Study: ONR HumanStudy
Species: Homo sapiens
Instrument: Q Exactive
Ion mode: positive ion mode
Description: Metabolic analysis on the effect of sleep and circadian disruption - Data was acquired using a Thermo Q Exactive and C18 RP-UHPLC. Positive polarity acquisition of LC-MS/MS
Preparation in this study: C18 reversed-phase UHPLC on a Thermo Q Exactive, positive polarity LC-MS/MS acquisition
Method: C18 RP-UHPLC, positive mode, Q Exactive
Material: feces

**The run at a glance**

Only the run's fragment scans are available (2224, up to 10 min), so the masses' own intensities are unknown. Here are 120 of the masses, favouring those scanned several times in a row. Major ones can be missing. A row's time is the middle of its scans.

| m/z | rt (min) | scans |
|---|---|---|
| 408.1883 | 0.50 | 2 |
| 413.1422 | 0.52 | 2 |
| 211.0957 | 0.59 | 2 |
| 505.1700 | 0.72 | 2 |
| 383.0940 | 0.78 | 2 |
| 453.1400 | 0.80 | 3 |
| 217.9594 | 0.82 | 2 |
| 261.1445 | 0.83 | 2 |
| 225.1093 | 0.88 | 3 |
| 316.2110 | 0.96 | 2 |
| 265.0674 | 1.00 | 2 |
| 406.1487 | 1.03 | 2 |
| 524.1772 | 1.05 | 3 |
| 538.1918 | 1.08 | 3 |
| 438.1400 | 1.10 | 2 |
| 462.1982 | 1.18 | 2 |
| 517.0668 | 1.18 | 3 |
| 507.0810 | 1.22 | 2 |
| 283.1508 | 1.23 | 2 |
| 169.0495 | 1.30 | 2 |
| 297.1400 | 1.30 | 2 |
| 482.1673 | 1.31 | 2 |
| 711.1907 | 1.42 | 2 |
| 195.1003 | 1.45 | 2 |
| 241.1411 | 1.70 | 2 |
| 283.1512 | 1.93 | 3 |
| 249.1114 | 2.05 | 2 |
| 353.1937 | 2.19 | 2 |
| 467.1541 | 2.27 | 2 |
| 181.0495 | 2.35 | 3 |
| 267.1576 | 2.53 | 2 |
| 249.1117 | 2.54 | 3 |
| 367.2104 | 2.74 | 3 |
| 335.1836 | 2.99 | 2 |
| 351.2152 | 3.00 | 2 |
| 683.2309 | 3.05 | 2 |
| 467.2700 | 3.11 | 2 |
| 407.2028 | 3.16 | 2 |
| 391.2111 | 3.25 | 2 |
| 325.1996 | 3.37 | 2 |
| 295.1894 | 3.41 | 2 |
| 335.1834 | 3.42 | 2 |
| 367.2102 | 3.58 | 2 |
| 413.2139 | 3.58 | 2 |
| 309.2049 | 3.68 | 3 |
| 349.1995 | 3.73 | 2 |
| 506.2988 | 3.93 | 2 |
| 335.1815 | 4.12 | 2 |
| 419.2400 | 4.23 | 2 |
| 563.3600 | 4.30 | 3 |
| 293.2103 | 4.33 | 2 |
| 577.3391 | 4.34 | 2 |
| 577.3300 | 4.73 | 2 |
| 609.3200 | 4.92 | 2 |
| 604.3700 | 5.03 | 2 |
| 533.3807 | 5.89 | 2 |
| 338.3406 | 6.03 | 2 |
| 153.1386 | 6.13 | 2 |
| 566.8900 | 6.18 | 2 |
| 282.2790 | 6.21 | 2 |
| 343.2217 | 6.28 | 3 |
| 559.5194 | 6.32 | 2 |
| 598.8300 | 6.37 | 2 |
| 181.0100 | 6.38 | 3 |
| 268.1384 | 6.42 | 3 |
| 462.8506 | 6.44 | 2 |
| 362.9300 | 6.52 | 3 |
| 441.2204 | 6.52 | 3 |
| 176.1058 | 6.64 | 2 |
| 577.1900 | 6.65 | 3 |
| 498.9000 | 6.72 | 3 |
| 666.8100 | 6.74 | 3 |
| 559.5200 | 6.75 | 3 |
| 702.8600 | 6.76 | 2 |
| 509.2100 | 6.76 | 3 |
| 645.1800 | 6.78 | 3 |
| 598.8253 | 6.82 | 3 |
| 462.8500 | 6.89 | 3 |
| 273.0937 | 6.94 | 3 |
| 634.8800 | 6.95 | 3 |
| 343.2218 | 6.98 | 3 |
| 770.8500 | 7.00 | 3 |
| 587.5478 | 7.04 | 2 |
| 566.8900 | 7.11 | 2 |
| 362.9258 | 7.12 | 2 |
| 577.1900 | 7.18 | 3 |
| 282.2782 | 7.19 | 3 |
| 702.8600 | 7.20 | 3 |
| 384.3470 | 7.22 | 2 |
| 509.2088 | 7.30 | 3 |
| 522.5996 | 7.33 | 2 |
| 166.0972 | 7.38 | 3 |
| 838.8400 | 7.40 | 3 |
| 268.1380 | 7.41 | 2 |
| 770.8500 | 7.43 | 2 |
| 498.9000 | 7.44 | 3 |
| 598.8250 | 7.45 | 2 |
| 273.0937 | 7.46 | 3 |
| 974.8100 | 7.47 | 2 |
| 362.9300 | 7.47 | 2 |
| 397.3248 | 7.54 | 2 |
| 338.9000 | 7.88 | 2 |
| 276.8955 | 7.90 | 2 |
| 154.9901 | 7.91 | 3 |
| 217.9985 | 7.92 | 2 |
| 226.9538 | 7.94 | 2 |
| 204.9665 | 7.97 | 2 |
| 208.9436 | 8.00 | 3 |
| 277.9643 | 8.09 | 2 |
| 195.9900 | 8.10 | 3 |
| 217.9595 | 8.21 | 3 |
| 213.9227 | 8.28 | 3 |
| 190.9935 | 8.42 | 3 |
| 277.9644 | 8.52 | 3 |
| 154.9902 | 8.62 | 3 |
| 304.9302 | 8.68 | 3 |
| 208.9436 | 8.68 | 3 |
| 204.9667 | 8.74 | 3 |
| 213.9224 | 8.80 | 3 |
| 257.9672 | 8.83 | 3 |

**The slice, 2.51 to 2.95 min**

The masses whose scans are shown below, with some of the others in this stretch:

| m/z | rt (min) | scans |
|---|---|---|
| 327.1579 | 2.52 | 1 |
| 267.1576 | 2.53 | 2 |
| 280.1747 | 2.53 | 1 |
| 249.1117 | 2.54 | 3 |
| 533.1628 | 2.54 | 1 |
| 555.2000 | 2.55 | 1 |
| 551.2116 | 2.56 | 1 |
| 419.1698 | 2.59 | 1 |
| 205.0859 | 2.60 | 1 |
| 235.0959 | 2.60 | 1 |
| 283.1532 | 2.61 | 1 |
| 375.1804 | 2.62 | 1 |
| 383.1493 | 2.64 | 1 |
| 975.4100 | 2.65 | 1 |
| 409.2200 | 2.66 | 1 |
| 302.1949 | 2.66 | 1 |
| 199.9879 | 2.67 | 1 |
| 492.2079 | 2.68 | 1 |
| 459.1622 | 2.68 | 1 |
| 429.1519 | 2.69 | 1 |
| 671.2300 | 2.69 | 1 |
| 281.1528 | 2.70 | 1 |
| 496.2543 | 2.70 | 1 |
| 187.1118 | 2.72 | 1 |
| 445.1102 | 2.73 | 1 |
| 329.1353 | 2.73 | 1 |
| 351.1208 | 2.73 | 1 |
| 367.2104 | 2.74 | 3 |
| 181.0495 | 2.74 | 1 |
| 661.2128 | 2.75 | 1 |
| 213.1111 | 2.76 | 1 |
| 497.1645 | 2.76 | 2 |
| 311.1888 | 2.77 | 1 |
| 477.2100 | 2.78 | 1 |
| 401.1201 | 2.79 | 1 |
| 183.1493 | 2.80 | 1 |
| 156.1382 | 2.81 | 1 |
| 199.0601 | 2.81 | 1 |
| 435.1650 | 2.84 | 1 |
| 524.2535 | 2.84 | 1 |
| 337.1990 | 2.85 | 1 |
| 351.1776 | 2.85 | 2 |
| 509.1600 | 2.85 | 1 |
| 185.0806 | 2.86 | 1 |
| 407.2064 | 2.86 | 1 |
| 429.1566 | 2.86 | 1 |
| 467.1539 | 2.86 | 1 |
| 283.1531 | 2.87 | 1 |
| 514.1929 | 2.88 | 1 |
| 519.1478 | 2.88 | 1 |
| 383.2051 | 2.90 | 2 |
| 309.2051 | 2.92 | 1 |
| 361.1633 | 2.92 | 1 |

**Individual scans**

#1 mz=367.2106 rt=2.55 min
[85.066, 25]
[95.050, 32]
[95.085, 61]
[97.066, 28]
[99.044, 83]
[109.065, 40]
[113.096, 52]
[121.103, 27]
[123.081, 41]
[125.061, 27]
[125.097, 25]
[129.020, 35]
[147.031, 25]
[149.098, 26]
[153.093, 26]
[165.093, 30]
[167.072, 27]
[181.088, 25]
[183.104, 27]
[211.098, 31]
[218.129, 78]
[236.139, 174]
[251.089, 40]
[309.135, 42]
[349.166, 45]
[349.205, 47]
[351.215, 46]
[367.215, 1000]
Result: Small ions: 97.066 C6H9O+, 95.085 C7H11+, 95.050 C6H7O+, 85.066 C5H9O+. Formula: undetermined. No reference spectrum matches.

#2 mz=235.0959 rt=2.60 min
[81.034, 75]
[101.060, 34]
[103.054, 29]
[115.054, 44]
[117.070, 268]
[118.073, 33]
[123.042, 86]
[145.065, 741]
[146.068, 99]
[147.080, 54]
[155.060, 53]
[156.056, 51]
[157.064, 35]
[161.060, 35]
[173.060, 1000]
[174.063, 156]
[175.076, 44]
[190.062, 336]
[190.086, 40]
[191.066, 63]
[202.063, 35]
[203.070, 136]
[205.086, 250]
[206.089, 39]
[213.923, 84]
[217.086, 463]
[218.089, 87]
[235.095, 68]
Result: The ion is C13H15O4+.
Peak formulas, by exact mass:
- m/z 81.034 C5H5O+
- m/z 115.054 C9H7+
- m/z 117.070 C9H9+
- m/z 145.065 C10H9O+ loss of C3H6O3
- m/z 147.080 C10H11O+ loss of C3H4O3
- m/z 173.060 C11H9O2+ loss of C2H6O2
- m/z 175.076 C11H11O2+ loss of C2H4O2
- m/z 190.062 C11H10O3+•
- m/z 203.070 C12H11O3+ loss of CH4O
- m/z 205.086 C12H13O3+ loss of CH2O
- m/z 217.086 C13H13O3+ loss of H2O
- m/z 235.095 precursor

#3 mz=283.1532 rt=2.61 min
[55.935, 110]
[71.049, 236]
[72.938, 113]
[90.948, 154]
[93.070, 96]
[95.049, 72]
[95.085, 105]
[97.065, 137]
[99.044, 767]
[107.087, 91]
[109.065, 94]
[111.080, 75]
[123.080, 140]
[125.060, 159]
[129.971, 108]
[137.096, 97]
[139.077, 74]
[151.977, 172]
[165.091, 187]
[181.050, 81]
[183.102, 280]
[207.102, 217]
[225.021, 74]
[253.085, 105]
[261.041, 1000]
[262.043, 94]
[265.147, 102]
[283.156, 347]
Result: Best ion formula, uncertain: C15H23O5+. Another ion of the same compound would help confirm this.
Peak formulas, by exact mass:
- m/z 71.049 C4H7O+
- m/z 93.070 C7H9+
- m/z 95.049 C6H7O+
- m/z 95.085 C7H11+
- m/z 97.065 C6H9O+
- m/z 99.044 C5H7O2+
- m/z 107.087 C8H11+
- m/z 109.065 C7H9O+
- m/z 111.080 C7H11O+
- m/z 123.080 C8H11O+
- m/z 125.060 C7H9O2+
- m/z 137.096 C9H13O+
- m/z 165.091 C10H13O2+
- m/z 181.050 C9H9O4+
- m/z 183.102 C10H15O3+
- m/z 207.102 C12H15O3+ loss of C3H8O2
- m/z 283.156 precursor

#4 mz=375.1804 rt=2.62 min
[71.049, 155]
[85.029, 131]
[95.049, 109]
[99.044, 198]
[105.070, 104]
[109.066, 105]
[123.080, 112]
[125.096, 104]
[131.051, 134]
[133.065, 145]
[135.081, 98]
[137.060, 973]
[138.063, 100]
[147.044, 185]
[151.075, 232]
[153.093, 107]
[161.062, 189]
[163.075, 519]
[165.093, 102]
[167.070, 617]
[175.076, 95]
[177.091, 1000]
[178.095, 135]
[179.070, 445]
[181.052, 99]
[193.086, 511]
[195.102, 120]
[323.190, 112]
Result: The ion is C21H27O6+.
Candidates, with the chance of each:
- COc1cc(CC(CO)C(CO)Cc2cc(OC)c(O)c(OC)c2)ccc1O as [M+H-H2O]+: 18%
- COc1cc(CC2COCC2Cc2cc(OC)c(O)c(OC)c2)ccc1O as [M+H]+ (in silico): 4%
- something else: 78%
Peak formulas, by exact mass:
- m/z 71.049 C4H7O+
- m/z 85.029 C4H5O2+
- m/z 95.049 C6H7O+
- m/z 99.044 C5H7O2+
- m/z 105.070 C8H9+
- m/z 123.080 C8H11O+
- m/z 125.096 C8H13O+
- m/z 133.065 C9H9O+
- m/z 135.081 C9H11O+
- m/z 137.060 C8H9O2+
- m/z 147.044 C9H7O2+
- m/z 151.075 C9H11O2+
- m/z 163.075 C10H11O2+
- m/z 167.070 C9H11O3+
- m/z 175.076 C11H11O2+
- m/z 177.091 C11H13O2+
- m/z 179.070 C10H11O3+
- m/z 193.086 C11H13O3+
- m/z 195.102 C11H15O3+

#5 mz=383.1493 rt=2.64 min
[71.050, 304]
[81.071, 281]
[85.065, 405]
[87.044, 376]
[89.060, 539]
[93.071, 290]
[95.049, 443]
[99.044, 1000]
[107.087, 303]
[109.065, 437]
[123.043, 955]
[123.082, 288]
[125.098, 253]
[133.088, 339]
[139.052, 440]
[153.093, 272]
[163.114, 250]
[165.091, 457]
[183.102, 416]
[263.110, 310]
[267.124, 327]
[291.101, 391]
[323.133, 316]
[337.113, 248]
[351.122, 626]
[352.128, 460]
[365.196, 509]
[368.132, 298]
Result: Losses from the precursor: CH4O to 351.122. Small ions: 123.082 C8H11O+, 107.087 C8H11+, 93.071 C7H9+, 89.060 C4H9O2+, 87.044 C4H7O2+, 81.071 C6H9+, 71.050 C4H7O+. Formula: undetermined. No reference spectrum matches.

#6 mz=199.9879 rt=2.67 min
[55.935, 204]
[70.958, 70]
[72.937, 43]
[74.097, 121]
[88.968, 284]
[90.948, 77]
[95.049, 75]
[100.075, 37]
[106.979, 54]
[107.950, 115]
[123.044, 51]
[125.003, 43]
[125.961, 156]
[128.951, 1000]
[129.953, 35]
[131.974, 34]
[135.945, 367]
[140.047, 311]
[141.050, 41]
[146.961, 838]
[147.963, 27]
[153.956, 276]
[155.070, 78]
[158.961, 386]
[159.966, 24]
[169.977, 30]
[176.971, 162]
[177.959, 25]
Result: Likely inorganic or metal-containing ion.

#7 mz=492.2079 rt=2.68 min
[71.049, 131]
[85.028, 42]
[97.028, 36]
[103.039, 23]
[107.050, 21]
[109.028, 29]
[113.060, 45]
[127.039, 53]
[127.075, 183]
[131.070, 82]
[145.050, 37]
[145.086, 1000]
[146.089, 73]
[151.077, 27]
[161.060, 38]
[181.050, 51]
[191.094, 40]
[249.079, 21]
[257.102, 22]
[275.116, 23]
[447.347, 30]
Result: C21H34NO12+; most likely C21H30O12 as [M+NH4]+. No structure assigned.
Peak formulas, by exact mass:
- m/z 71.049 C4H7O+
- m/z 85.028 C4H5O2+
- m/z 113.060 C6H9O2+
- m/z 127.039 C6H7O3+
- m/z 127.075 C7H11O2+
- m/z 131.070 C6H11O3+
- m/z 145.086 C7H13O3+
- m/z 181.050 C9H9O4+

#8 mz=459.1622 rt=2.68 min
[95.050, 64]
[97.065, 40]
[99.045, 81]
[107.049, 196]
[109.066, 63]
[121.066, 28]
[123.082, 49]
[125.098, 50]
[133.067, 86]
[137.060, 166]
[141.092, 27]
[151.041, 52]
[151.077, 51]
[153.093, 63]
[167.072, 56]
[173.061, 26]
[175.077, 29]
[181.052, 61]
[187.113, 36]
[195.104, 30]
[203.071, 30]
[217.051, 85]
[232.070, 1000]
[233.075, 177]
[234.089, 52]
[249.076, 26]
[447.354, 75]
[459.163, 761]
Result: C22H28NaO9+; most likely C22H28O9 as [M+Na]+. No structure assigned.
Candidates for C22H28O9 [M+Na]+, with the chance of each:
- COc1cc(C(O)C(CO)Oc2c(OC)cc(C=CCO)cc2OC)cc(OC)c1O: 44%
- something else: 56%
Peak formulas, by exact mass:
- m/z 95.050 C6H7O+
- m/z 97.065 C6H9O+
- m/z 99.045 C5H7O2+
- m/z 107.049 C7H7O+
- m/z 109.066 C7H9O+
- m/z 137.060 C8H9O2+
- m/z 217.051 C12H9O4+
- m/z 232.070 C11H13NaO4+•
- m/z 459.163 precursor

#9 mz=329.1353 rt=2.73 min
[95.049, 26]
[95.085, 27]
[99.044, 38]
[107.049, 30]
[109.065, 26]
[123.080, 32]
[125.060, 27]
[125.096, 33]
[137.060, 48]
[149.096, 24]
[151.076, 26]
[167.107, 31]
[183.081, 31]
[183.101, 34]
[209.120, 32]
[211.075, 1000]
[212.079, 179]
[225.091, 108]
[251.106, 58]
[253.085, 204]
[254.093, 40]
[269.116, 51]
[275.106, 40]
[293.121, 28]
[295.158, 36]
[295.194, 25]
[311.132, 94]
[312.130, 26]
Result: C19H21O5+; most likely C19H20O5 as [M+H]+. No structure assigned.
Candidates for C19H20O5 [M+H]+, with the chance of each:
- O=C1CCc2ccc(O)c(c2)-c2cc(ccc2O)CC(O)C(O)C1: 15%
- Casuarinondiol, O=C1CCC(O)Cc2ccc(O)c(c2)-c2cc(ccc2O)CC1O: 4%
- something else: 81%
Peak formulas, by exact mass:
- m/z 137.060 C8H9O2+
- m/z 211.075 C14H11O2+
- m/z 225.091 C15H13O2+
- m/z 251.106 C17H15O2+ loss of C2H6O3
- m/z 253.085 C16H13O3+ loss of C3H8O2
- m/z 269.116 C17H17O3+ loss of C2H4O2

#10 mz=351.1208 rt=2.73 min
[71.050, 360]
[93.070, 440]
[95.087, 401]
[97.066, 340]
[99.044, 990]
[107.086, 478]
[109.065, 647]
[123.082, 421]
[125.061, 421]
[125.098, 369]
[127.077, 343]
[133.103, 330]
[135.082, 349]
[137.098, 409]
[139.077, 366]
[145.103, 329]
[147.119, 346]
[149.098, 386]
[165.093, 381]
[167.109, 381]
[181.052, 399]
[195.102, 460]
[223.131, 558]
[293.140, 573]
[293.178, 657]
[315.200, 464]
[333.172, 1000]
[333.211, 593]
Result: The ion is C19H20NaO5+. Another ion of the same compound would help confirm this.

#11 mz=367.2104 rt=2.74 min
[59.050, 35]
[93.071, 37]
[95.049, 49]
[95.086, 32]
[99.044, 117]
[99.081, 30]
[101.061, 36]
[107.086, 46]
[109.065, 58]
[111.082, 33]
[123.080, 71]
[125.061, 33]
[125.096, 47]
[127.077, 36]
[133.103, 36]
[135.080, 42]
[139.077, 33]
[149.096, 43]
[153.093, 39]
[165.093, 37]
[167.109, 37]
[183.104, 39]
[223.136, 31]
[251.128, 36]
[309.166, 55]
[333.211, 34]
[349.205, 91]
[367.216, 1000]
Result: Small ions: 125.061 C7H9O2+, 111.082 C7H11O+, 107.086 C8H11+, 101.061 C5H9O2+, 99.081 C6H11O+, 95.086 C7H11+, 93.071 C7H9+, 59.050 C3H7O+. Formula: undetermined. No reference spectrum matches.

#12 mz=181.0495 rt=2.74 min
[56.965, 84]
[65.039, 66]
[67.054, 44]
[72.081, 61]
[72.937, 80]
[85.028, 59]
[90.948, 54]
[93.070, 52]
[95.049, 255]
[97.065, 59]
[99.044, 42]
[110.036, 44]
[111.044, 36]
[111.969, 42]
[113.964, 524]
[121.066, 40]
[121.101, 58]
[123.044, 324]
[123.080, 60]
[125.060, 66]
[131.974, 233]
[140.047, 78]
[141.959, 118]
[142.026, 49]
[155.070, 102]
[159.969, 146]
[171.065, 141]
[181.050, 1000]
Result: The ion is C9H9O4+.

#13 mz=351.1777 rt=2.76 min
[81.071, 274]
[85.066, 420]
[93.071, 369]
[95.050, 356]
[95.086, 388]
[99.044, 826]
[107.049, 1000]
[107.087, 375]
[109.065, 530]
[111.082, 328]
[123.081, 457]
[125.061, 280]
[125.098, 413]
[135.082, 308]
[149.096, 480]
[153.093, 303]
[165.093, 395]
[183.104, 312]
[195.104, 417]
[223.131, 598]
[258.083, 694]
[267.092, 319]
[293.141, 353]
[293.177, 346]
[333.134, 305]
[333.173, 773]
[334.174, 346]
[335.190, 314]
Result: Small ions: 111.082 C7H11O+, 107.087 C8H11+, 95.086 C7H11+, 95.050 C6H7O+, 93.071 C7H9+, 85.066 C5H9O+, 81.071 C6H9+. Formula: undetermined. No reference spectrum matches.

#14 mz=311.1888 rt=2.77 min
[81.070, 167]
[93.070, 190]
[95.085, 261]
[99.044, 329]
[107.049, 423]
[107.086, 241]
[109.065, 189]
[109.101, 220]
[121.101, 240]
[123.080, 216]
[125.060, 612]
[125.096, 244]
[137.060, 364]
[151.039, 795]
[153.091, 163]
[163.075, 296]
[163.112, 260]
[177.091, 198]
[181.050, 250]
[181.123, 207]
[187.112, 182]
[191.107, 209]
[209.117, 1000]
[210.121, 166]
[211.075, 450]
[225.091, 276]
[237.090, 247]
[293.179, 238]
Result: Losses from the precursor: H2O to 293.179. Small ions: 121.101 C9H13+, 109.101 C8H13+, 107.086 C8H11+, 95.085 C7H11+, 93.070 C7H9+, 81.070 C6H9+. Formula: undetermined. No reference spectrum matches.

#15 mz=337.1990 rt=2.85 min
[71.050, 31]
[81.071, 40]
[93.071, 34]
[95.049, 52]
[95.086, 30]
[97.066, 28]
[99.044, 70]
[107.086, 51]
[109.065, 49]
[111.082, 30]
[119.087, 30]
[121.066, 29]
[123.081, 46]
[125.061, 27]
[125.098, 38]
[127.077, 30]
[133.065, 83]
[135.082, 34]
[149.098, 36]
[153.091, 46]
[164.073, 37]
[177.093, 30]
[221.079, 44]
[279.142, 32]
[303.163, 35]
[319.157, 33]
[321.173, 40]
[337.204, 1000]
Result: Best ion formula, uncertain: C19H29O5+. This spectrum alone may not be enough to confirm it.
Peak formulas, by exact mass:
- m/z 71.050 C4H7O+
- m/z 81.071 C6H9+
- m/z 93.071 C7H9+
- m/z 95.049 C6H7O+
- m/z 95.086 C7H11+
- m/z 97.066 C6H9O+
- m/z 99.044 C5H7O2+
- m/z 107.086 C8H11+
- m/z 109.065 C7H9O+
- m/z 111.082 C7H11O+
- m/z 121.066 C8H9O+
- m/z 123.081 C8H11O+
- m/z 125.061 C7H9O2+
- m/z 133.065 C9H9O+
- m/z 153.091 C9H13O2+
- m/z 337.204 precursor

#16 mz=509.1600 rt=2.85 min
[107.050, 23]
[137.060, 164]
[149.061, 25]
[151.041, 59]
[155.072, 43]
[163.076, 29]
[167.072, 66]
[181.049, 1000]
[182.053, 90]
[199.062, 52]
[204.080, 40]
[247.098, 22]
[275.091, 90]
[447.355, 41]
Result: Ranked ion formulas (unconfirmed): C19H29N2O14+ 0.14. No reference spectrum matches.

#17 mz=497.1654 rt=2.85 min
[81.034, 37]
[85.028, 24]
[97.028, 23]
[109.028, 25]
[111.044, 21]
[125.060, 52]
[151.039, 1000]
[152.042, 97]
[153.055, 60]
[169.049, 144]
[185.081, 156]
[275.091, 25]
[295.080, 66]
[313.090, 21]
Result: Tentatively COc1cc(C(=O)OCC2OC(Oc3cc(OC)c(OC)c(OC)c3)C(O)C(O)C2O)ccc1O or a related isomer (C23H28O12, [M+H]+).
Candidates for C23H28O12 [M+H]+, with the chance of each:
- COc1cc(C(=O)OCC2OC(Oc3cc(OC)c(OC)c(OC)c3)C(O)C(O)C2O)ccc1O: 42%
- something else: 58%
Peak formulas, by exact mass:
- m/z 125.060 C7H9O2+
- m/z 151.039 C8H7O3+
- m/z 153.055 C8H9O3+
- m/z 169.049 C8H9O4+
- m/z 185.081 C9H13O4+
- m/z 295.080 C14H15O7+

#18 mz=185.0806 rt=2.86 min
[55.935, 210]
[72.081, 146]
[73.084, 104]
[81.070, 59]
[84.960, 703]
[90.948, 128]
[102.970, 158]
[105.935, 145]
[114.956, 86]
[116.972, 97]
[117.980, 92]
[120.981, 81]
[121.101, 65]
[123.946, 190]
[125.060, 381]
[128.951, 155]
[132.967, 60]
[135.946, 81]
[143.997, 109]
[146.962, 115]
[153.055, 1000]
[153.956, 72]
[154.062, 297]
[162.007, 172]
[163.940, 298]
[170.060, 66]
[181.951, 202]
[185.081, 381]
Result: C9H13O4+; most likely C9H12O4 as [M+H]+. No structure assigned. Some main peaks are unassigned, so the spectrum may be mixed.

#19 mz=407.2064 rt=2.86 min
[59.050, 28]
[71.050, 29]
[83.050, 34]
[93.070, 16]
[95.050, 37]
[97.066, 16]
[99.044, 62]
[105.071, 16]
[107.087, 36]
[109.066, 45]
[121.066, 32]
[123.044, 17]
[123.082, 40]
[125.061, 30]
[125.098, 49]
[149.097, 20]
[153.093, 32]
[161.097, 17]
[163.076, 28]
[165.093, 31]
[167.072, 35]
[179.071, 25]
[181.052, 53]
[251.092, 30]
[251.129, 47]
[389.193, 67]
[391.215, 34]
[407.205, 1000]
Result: C20H32NaO7+; most likely C20H32O7 as [M+Na]+. No structure assigned. A better scan would help confirm this.
Peak formulas, by exact mass:
- m/z 59.050 C3H7O+
- m/z 71.050 C4H7O+
- m/z 83.050 C5H7O+
- m/z 93.070 C7H9+
- m/z 95.050 C6H7O+
- m/z 97.066 C6H9O+
- m/z 99.044 C5H7O2+
- m/z 105.071 C8H9+
- m/z 107.087 C8H11+
- m/z 109.066 C7H9O+
- m/z 121.066 C8H9O+
- m/z 123.044 C7H7O2+
- m/z 149.097 C10H13O+
- m/z 161.097 C11H13O+
- m/z 163.076 C10H11O2+
- m/z 179.071 C10H11O3+
- m/z 251.092 C13H15O5+
- m/z 251.129 C14H19O4+
- m/z 389.193 C20H30NaO6+ loss of H2O
- m/z 407.205 precursor

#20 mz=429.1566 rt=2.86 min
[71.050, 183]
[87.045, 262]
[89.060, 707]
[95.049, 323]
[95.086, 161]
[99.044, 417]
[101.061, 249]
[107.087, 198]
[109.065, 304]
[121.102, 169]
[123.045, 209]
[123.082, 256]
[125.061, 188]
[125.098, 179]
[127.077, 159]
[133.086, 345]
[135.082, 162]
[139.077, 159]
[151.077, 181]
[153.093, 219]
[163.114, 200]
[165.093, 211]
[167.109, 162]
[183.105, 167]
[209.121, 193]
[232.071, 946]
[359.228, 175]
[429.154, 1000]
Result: Small ions: 127.077 C7H11O2+, 123.082 C8H11O+, 123.045 C7H7O2+, 107.087 C8H11+, 101.061 C5H9O2+, 95.086 C7H11+, 89.060 C4H9O2+, 87.045 C4H7O2+, 71.050 C4H7O+. Formula: undetermined. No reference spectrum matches.

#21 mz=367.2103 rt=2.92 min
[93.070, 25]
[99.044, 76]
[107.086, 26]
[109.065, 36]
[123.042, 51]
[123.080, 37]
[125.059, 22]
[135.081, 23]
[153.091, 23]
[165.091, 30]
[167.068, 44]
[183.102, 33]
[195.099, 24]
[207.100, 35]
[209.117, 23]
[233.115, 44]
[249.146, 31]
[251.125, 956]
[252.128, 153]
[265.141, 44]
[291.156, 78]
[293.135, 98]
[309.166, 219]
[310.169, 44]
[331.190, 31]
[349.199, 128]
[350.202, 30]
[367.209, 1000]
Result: Probably not a sample metabolite as such: magnesium adduct ion, MgC16H36O5Cl+.

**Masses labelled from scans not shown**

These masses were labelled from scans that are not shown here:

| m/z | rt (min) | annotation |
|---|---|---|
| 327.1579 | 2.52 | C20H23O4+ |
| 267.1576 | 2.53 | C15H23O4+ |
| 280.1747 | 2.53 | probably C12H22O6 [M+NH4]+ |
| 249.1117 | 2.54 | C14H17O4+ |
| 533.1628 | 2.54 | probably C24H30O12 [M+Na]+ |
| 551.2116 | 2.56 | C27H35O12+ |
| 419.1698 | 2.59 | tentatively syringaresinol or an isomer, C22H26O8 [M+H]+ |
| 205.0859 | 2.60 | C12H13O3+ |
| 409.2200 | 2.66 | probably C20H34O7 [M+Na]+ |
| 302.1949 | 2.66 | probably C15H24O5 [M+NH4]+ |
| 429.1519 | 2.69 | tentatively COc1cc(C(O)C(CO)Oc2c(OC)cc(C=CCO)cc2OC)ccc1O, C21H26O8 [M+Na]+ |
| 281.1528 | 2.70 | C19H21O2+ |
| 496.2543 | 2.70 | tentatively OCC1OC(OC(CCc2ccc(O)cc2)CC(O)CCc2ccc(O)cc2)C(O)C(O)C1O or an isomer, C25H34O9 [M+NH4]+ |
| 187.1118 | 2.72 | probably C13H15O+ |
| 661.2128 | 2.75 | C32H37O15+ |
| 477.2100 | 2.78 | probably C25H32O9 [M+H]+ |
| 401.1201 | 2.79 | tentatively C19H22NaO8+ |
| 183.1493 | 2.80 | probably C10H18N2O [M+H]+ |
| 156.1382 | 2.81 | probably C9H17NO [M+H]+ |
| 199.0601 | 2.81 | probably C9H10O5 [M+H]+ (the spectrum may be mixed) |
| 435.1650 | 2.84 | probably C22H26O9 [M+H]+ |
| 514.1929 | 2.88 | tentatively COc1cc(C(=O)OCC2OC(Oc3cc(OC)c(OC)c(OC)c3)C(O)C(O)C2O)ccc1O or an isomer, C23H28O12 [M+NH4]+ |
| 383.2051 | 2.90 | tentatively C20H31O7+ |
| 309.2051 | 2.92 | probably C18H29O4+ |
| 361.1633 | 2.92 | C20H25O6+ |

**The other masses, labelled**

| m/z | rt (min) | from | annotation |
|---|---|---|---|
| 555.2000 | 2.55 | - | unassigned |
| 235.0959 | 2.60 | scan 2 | C13H15O4+ |
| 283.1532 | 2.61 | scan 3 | tentatively C15H23O5+ |
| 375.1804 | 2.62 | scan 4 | C21H27O6+ |
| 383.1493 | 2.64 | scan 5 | unassigned |
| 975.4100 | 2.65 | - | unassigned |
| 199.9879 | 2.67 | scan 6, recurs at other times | probably an inorganic or metal-containing ion (perhaps background, or a peak's tail) |
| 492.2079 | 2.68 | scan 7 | probably C21H30O12 [M+NH4]+ |
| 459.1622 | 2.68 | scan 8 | probably C22H28O9 [M+Na]+ |
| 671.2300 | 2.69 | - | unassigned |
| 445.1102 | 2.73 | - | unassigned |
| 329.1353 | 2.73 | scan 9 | probably C19H20O5 [M+H]+ |
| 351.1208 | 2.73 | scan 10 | probably C19H20NaO5+ |
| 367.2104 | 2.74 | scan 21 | probably a magnesium adduct ion |
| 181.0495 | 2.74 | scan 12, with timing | probably [M+H-H2O]+ of the molecule that gives 199.0601 (C9H10O5) |
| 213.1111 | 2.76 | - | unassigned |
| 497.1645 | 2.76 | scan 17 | tentatively COc1cc(C(=O)OCC2OC(Oc3cc(OC)c(OC)c(OC)c3)C(O)C(O)C2O)ccc1O or an isomer, C23H28O12 [M+H]+ |
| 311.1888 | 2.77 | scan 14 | unassigned |
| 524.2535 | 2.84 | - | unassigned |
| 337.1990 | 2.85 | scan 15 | tentatively C19H29O5+ |
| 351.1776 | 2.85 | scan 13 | unassigned |
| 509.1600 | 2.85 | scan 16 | unassigned |
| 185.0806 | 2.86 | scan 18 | probably C9H12O4 [M+H]+ (the spectrum may be mixed) |
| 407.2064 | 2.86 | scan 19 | probably C20H32O7 [M+Na]+ |
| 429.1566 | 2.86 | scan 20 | unassigned |
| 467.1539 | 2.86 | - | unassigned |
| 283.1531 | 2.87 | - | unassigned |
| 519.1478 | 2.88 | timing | probably [M+Na]+ of the molecule that gives 514.1929 (C23H28O12) |

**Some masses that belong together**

- At 2.81 min, 2 masses probably come from one molecule, C9H10O5: 199.0601 [M+H]+ and 181.0495 [M+H-H2O]+.
- At 2.88 min, 2 masses probably come from one molecule, tentatively COc1cc(C(=O)OCC2OC(Oc3cc(OC)c(OC)c(OC)c3)C(O)C(O)C2O)ccc1O or an isomer (C23H28O12): 514.1929 [M+NH4]+ and 519.1478 [M+Na]+.